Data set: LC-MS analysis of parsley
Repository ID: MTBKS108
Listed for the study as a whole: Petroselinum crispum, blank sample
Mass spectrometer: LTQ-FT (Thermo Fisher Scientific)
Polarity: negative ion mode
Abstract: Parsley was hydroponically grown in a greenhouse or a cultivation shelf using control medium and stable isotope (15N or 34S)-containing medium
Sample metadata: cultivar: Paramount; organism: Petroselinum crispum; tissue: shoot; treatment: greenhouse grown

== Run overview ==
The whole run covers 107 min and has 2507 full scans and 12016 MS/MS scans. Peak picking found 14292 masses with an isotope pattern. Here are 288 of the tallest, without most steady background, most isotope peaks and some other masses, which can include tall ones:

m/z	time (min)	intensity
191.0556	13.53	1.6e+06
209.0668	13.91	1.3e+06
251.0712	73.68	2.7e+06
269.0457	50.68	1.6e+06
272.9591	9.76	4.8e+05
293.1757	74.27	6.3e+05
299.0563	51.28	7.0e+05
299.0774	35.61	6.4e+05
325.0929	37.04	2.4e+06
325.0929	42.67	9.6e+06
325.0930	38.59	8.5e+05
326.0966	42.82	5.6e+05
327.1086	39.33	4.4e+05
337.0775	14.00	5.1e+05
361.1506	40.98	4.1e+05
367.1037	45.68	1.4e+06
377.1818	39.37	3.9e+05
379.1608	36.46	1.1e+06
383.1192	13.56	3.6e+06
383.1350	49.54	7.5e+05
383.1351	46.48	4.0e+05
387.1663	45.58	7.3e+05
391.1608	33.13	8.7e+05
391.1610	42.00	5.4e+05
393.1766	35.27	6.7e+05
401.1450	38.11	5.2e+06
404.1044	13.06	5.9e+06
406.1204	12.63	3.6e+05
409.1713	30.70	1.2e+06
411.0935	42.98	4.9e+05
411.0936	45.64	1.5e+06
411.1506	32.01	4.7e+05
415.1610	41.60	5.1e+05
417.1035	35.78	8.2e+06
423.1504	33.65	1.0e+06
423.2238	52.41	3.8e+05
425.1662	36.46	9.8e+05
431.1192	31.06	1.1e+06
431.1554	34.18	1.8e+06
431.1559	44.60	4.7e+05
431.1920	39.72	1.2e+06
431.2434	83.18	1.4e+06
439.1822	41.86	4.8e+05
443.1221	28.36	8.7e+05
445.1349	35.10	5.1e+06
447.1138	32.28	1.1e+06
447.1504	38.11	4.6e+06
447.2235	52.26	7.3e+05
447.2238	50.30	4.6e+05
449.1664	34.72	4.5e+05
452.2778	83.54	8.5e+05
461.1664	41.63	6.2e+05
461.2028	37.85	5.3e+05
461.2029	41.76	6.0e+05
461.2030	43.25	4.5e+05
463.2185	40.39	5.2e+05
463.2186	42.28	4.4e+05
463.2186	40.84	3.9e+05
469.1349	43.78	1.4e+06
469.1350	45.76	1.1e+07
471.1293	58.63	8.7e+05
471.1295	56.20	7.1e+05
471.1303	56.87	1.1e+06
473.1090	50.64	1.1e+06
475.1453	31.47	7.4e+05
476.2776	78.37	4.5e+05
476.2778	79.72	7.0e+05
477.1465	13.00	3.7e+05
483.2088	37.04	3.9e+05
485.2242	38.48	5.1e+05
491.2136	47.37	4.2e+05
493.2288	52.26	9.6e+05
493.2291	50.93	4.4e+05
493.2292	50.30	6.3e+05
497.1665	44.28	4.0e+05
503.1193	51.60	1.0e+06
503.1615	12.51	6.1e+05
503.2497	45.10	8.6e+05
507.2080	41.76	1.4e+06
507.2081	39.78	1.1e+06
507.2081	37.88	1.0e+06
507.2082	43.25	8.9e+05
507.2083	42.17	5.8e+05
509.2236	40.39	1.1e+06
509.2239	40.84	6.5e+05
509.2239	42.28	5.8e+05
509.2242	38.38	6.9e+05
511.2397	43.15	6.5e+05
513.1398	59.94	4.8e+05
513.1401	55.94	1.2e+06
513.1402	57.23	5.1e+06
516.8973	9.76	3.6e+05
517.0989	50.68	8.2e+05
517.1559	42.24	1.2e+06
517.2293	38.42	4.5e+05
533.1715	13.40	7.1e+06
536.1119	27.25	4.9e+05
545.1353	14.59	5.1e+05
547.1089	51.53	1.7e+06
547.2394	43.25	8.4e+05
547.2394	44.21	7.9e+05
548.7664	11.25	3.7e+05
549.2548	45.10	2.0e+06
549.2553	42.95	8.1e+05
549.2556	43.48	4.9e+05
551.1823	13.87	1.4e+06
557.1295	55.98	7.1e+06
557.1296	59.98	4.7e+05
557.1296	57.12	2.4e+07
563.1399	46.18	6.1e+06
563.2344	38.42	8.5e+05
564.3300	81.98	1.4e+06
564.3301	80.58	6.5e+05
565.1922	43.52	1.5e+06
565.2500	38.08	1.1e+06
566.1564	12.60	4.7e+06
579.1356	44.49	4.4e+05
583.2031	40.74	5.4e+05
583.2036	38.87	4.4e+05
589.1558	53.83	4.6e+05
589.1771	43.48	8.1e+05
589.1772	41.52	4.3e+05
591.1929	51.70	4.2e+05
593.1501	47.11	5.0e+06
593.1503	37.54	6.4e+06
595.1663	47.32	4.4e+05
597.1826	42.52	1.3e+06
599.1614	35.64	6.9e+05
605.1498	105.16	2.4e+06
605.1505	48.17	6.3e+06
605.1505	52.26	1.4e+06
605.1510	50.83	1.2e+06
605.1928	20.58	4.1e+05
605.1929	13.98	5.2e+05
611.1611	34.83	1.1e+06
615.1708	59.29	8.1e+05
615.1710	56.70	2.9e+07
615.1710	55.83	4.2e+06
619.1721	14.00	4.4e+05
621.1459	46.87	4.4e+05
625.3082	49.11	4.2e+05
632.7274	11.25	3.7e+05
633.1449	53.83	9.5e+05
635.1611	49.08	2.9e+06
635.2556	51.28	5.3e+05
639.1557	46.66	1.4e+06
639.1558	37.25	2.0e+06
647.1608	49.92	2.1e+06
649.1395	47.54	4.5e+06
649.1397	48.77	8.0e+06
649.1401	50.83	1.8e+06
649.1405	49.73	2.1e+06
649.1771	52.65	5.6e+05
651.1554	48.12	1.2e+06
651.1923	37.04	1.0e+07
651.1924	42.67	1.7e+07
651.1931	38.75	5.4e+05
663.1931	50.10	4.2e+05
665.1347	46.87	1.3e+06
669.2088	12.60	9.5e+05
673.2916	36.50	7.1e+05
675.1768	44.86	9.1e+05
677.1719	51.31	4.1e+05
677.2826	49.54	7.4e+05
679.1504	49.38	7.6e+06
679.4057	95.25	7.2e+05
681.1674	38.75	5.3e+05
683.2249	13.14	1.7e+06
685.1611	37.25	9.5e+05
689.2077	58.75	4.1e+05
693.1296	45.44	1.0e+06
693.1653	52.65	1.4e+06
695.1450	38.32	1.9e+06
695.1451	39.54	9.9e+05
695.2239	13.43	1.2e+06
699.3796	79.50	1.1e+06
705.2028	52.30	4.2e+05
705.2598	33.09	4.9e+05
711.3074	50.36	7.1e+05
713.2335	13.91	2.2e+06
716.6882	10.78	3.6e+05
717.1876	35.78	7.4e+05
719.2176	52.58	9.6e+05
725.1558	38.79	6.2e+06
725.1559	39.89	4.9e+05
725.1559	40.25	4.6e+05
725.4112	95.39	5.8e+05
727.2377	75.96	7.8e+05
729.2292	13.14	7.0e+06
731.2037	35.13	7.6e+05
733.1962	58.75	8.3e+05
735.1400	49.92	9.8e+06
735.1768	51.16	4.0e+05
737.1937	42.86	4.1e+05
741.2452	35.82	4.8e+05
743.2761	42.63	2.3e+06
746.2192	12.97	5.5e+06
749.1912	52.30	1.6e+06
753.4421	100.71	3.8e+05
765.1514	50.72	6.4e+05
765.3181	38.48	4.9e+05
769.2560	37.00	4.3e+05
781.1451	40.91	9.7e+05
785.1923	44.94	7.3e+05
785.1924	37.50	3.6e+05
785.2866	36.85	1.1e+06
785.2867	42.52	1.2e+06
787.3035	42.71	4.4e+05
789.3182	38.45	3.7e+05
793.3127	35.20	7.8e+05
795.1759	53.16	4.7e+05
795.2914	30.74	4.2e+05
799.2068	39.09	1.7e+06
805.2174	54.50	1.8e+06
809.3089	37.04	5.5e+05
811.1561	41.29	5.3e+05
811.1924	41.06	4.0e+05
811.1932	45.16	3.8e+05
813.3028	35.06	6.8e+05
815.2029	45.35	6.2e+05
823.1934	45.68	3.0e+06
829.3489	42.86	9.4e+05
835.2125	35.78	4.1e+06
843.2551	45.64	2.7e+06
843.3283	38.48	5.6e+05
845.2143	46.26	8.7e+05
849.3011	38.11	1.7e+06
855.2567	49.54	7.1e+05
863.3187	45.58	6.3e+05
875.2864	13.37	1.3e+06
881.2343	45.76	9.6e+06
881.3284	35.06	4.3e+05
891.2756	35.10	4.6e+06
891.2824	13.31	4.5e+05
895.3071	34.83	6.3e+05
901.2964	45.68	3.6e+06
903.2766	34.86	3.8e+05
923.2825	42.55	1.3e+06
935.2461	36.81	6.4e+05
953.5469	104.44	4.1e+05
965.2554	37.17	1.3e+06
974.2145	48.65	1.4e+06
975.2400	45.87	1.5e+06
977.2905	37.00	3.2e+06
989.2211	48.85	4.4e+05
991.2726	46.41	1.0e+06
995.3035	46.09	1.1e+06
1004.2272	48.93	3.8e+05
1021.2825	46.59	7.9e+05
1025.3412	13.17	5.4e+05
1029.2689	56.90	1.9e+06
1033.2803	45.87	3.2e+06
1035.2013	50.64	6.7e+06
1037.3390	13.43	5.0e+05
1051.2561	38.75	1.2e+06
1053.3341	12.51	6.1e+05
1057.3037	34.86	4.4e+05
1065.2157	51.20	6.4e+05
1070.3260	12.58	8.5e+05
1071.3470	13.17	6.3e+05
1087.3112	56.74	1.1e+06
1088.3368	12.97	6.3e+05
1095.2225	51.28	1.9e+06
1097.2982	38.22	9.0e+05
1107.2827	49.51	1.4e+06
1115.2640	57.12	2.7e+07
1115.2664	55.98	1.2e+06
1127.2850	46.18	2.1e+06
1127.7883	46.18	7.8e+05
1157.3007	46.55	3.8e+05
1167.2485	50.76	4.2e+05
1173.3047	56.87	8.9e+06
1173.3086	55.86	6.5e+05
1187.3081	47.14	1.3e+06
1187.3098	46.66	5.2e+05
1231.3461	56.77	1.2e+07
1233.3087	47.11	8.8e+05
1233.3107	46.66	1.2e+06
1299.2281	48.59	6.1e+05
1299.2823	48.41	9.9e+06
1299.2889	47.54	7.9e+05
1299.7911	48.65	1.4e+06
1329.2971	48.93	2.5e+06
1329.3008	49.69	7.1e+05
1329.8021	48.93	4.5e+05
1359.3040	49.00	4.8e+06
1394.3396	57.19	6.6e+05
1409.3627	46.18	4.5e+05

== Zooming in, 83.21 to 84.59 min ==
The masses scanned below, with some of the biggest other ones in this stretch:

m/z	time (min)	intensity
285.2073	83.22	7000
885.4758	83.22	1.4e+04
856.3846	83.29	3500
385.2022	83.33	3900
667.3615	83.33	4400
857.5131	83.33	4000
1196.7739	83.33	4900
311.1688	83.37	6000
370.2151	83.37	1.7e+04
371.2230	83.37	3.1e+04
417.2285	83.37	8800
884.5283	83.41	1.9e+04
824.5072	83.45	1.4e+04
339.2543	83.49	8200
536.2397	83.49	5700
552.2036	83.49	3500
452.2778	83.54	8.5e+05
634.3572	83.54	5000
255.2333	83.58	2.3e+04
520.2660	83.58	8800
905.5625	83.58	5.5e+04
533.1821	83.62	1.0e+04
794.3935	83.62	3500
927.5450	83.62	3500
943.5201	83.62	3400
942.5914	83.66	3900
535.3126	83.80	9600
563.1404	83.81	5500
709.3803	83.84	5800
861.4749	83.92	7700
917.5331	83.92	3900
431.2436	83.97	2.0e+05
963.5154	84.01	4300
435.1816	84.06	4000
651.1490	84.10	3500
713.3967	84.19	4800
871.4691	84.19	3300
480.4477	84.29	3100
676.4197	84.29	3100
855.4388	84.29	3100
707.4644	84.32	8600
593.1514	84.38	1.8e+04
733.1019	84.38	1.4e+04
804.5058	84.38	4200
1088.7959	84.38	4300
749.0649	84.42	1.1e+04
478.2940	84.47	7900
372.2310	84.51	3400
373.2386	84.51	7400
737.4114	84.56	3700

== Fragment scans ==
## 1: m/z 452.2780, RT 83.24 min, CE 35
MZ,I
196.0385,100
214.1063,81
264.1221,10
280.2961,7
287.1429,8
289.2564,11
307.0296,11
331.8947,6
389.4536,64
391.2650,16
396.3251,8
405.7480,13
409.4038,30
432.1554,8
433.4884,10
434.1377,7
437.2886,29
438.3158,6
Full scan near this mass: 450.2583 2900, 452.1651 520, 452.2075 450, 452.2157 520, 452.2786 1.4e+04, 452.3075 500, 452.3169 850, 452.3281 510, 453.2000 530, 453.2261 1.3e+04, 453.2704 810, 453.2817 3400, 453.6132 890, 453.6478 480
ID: Best ion formula, uncertain: C21H43NO7P-.

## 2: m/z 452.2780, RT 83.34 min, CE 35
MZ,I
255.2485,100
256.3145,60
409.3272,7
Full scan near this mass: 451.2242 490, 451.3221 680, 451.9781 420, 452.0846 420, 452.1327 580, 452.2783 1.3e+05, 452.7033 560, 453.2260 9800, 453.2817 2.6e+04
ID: Best ion formula, uncertain: C21H43NO7P-. This scan alone may not settle the call. Some main peaks are unassigned, so the spectrum may be mixed.

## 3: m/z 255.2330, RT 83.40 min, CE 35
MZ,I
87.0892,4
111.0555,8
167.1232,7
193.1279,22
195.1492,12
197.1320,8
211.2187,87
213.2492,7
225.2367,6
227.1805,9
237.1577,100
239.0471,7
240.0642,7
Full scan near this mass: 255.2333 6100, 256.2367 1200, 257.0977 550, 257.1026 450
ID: Best ion formula, uncertain: C16H31O2-. Some main peaks are unassigned, so the spectrum may be mixed.

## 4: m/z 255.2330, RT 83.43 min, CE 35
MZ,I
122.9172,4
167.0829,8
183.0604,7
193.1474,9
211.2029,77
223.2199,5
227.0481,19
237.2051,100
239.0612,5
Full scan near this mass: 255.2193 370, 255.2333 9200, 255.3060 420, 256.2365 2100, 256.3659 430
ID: Best ion formula, uncertain: C16H31O2-. Some main peaks are unassigned, so the spectrum may be mixed.

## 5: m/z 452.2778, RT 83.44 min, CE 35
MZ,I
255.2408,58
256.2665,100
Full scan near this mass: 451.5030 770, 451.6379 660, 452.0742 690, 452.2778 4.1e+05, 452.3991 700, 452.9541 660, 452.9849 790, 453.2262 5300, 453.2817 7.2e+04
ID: Best ion formula, uncertain: C21H43NO7P-. This scan alone may not settle the call.

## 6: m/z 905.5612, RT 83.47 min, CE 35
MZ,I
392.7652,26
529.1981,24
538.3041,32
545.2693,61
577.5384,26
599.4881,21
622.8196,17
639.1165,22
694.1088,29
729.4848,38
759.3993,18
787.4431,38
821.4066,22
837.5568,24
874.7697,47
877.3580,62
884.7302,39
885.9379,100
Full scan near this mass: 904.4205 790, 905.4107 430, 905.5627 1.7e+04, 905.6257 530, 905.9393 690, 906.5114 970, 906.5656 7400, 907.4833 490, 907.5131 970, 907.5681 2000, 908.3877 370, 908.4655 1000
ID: Best ion formula, uncertain: C42H87N2O14P2-. Another ion of the same compound would help confirm this. Some main peaks are unassigned, so the spectrum may be mixed.

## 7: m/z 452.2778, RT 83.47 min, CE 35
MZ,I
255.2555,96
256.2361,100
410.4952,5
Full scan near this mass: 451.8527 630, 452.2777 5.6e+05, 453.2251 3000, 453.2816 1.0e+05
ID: Best ion formula, uncertain: C21H43NO7P-. This scan alone may not settle the call.

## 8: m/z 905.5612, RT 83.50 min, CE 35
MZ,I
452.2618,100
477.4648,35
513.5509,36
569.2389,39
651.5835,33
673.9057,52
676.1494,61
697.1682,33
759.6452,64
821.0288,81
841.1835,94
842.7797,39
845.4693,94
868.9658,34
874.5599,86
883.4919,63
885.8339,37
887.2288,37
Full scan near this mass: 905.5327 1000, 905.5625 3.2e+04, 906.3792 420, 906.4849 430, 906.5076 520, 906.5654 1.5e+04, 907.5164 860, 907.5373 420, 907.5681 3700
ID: Best ion formula, uncertain: C42H87N2O14P2-. Another ion of the same compound would help confirm this. Some main peaks are unassigned, so the spectrum may be mixed.

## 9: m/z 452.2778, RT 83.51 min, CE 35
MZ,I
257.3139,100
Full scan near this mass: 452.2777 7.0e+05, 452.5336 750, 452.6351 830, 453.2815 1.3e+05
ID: Best ion formula, uncertain: C21H43NO7P-. This scan alone may not settle the call. Some main peaks are unassigned, so the spectrum may be mixed.

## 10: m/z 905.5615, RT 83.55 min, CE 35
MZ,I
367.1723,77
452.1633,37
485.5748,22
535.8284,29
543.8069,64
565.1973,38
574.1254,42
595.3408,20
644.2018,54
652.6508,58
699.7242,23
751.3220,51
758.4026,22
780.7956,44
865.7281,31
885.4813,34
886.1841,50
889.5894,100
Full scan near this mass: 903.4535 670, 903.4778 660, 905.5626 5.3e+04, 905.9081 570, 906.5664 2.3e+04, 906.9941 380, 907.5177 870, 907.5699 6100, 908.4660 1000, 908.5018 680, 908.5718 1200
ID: Best ion formula, uncertain: C42H87N2O14P2-. Another ion of the same compound would help confirm this. Some main peaks are unassigned, so the spectrum may be mixed.

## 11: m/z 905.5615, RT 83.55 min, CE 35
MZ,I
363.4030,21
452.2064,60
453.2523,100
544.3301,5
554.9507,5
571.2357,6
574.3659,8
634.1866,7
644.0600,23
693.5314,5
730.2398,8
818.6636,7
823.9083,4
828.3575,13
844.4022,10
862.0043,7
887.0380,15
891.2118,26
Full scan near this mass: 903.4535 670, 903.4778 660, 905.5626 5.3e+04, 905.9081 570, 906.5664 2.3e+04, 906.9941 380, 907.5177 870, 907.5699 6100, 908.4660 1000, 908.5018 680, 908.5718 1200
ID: A weak lead: LPE 16:0, C21H44NO7P, [2M-H]-. Another ion of the same compound would help confirm this.
Fragment ions:
574.3659 C26H58NO8P2-

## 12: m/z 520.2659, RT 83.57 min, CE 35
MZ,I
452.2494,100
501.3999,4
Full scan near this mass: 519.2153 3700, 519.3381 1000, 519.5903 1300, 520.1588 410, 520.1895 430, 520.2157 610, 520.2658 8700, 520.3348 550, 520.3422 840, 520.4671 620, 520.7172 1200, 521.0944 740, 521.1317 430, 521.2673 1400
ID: This mass peaks at the same time as that of scan 1, and together they fit one molecule, C21H44NO7P, as [M-H]- there and [M-H+HCOONa]- here. That would make the ion C22H44NNaO9P-.

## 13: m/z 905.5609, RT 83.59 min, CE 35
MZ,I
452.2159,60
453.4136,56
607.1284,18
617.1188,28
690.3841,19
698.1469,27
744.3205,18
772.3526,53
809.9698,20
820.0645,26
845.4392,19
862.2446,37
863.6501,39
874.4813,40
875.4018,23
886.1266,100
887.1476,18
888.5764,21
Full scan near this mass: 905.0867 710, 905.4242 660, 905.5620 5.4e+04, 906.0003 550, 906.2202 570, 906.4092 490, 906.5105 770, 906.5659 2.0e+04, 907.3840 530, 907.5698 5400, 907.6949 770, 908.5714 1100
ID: Best ion formula, uncertain: C42H87N2O14P2-. Another ion of the same compound would help confirm this. Some main peaks are unassigned, so the spectrum may be mixed.

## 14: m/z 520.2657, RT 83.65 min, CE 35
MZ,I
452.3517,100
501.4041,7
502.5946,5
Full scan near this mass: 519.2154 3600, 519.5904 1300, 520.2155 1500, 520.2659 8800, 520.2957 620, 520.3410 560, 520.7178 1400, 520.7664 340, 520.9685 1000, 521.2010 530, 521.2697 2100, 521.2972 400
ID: This mass peaks at the same time as that of scan 1, and together they fit one molecule, C21H44NO7P, as [M-H]- there and [M-H+HCOONa]- here. The ion is then C22H44NNaO9P-.

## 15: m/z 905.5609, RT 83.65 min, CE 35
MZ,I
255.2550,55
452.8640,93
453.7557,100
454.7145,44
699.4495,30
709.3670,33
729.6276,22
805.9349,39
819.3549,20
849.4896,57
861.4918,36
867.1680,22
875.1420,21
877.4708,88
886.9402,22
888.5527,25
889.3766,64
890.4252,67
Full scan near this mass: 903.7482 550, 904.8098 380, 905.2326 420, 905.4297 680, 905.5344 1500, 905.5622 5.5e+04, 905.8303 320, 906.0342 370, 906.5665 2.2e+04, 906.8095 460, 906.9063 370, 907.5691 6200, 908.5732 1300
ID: Best ion formula, uncertain: C42H87N2O14P2-. Another ion of the same compound would help confirm this. Some main peaks are unassigned, so the spectrum may be mixed.

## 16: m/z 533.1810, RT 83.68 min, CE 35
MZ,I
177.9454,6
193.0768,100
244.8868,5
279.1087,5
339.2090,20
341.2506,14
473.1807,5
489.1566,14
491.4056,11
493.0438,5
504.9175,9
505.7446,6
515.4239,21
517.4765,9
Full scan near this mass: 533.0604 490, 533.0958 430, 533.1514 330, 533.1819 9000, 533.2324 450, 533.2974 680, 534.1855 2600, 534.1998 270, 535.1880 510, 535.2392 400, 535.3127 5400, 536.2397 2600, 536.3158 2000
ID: Formula candidates: C22H33N2O11S- 0.15.

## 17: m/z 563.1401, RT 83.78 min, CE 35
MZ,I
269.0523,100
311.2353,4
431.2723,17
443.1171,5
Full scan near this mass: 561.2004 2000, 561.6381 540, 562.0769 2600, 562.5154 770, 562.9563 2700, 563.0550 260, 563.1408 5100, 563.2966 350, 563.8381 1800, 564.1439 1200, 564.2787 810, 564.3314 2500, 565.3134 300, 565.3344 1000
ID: Best ion formula, uncertain: C26H27O14-. The spectrum may be mixed.
Fragment ions:
269.0523 C8H13O10-

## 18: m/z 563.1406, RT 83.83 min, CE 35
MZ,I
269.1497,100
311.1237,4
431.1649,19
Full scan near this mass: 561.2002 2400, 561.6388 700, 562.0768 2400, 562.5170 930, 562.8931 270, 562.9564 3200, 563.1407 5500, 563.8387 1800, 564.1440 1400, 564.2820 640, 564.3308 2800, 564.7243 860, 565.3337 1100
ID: Ion formula C26H27O14-; adduct and structure open. This scan alone may not settle the call. Some main peaks are unassigned, so the spectrum may be mixed. The spectrum may be mixed.

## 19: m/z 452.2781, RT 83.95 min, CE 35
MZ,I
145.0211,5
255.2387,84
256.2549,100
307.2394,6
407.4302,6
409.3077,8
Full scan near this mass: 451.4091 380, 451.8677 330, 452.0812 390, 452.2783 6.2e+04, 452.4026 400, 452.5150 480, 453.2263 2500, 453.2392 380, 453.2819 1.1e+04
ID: Best ion formula, uncertain: C21H43NO7P-.

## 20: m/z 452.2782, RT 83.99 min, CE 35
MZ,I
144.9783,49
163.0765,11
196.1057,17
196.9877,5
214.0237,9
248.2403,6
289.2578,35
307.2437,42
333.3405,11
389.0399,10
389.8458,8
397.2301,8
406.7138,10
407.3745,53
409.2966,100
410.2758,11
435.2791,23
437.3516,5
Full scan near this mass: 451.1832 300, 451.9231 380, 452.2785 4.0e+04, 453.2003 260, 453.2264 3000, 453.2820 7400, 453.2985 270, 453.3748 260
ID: Best ion formula, uncertain: C21H43NO7P-. This scan alone may not settle the call. Some main peaks are unassigned, so the spectrum may be mixed.

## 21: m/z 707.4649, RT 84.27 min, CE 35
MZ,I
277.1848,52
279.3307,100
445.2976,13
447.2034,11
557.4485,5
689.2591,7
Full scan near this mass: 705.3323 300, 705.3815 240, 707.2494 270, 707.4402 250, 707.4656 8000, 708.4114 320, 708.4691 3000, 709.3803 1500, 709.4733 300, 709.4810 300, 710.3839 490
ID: Best ion formula, uncertain: C38H69NaO8P-. Another ion of the same compound would help confirm this. Some main peaks are unassigned, so the spectrum may be mixed.

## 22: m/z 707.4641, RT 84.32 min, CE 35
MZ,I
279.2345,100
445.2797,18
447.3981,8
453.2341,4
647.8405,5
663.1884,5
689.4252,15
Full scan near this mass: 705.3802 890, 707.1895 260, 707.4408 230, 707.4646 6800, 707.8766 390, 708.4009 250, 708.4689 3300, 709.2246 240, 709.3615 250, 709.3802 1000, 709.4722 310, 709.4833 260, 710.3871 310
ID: Best ion formula, uncertain: C38H69NaO8P-. Another ion of the same compound would help confirm this.

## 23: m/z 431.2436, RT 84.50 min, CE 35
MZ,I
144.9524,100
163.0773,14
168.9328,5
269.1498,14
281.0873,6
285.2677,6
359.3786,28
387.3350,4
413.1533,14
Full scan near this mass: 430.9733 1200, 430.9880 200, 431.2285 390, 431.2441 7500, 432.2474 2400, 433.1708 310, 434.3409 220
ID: Ion formula C25H35O6-; adduct and structure open. This scan alone may not settle the call. Some main peaks are unassigned, so the spectrum may be mixed.

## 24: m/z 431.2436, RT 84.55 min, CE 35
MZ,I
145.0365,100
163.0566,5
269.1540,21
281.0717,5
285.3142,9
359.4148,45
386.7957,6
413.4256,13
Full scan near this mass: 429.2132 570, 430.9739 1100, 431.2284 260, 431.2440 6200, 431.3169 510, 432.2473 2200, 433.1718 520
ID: Ion formula C25H35O6-; adduct and structure open. This scan alone may not settle the call. Some main peaks are unassigned, so the spectrum may be mixed.

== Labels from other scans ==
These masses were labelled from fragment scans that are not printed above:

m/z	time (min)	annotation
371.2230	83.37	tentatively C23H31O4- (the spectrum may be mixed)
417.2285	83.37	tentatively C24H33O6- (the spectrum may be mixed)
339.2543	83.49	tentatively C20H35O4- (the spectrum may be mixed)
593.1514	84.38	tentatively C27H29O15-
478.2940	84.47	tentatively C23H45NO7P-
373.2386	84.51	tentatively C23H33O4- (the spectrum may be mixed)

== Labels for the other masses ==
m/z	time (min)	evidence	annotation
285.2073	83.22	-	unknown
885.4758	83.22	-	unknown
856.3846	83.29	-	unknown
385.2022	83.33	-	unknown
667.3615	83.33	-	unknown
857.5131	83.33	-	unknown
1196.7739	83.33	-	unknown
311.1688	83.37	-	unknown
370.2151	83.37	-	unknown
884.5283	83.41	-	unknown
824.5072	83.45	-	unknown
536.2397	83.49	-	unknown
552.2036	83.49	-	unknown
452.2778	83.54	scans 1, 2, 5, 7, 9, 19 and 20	tentatively C21H43NO7P-, which with 520.2660 fits [M-H]- of C21H44NO7P
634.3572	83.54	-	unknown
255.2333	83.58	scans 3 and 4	tentatively C16H31O2- (the spectrum may be mixed)
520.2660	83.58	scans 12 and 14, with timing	probably [M-H+HCOONa]- of the molecule that gives 452.2778 (tentatively C21H44NO7P)
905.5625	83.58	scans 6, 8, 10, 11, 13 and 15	tentatively LPE 16:0, C21H44NO7P [2M-H]-
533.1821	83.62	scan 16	unknown
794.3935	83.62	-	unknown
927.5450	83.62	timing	probably [2M+Na-2H]- of the molecule that gives 905.5625 (tentatively LPE 16:0)
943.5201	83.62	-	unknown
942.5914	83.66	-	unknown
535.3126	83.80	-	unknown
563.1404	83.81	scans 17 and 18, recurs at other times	tentatively C26H27O14- (the spectrum may be mixed) (perhaps background, or a peak's tail)
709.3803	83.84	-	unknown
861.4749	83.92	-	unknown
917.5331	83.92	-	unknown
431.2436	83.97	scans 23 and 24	probably C25H35O6- (the spectrum may be mixed)
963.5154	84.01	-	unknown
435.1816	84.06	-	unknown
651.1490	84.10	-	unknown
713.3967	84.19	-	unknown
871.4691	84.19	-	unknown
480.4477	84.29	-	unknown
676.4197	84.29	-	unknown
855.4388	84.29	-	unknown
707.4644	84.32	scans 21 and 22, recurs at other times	tentatively C38H69NaO8P- (the spectrum may be mixed) (perhaps background, or a peak's tail)
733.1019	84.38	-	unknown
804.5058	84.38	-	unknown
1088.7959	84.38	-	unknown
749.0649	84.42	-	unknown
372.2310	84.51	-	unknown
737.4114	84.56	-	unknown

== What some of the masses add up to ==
- At 83.54 min, 2 masses probably come from one molecule, C21H44NO7P: 452.2778 [M-H]- and 520.2660 [M-H+HCOONa]-.
- At 83.58 min, 2 masses probably come from one molecule, tentatively LPE 16:0 (C21H44NO7P): 905.5625 [2M-H]- and 927.5450 [2M+Na-2H]-.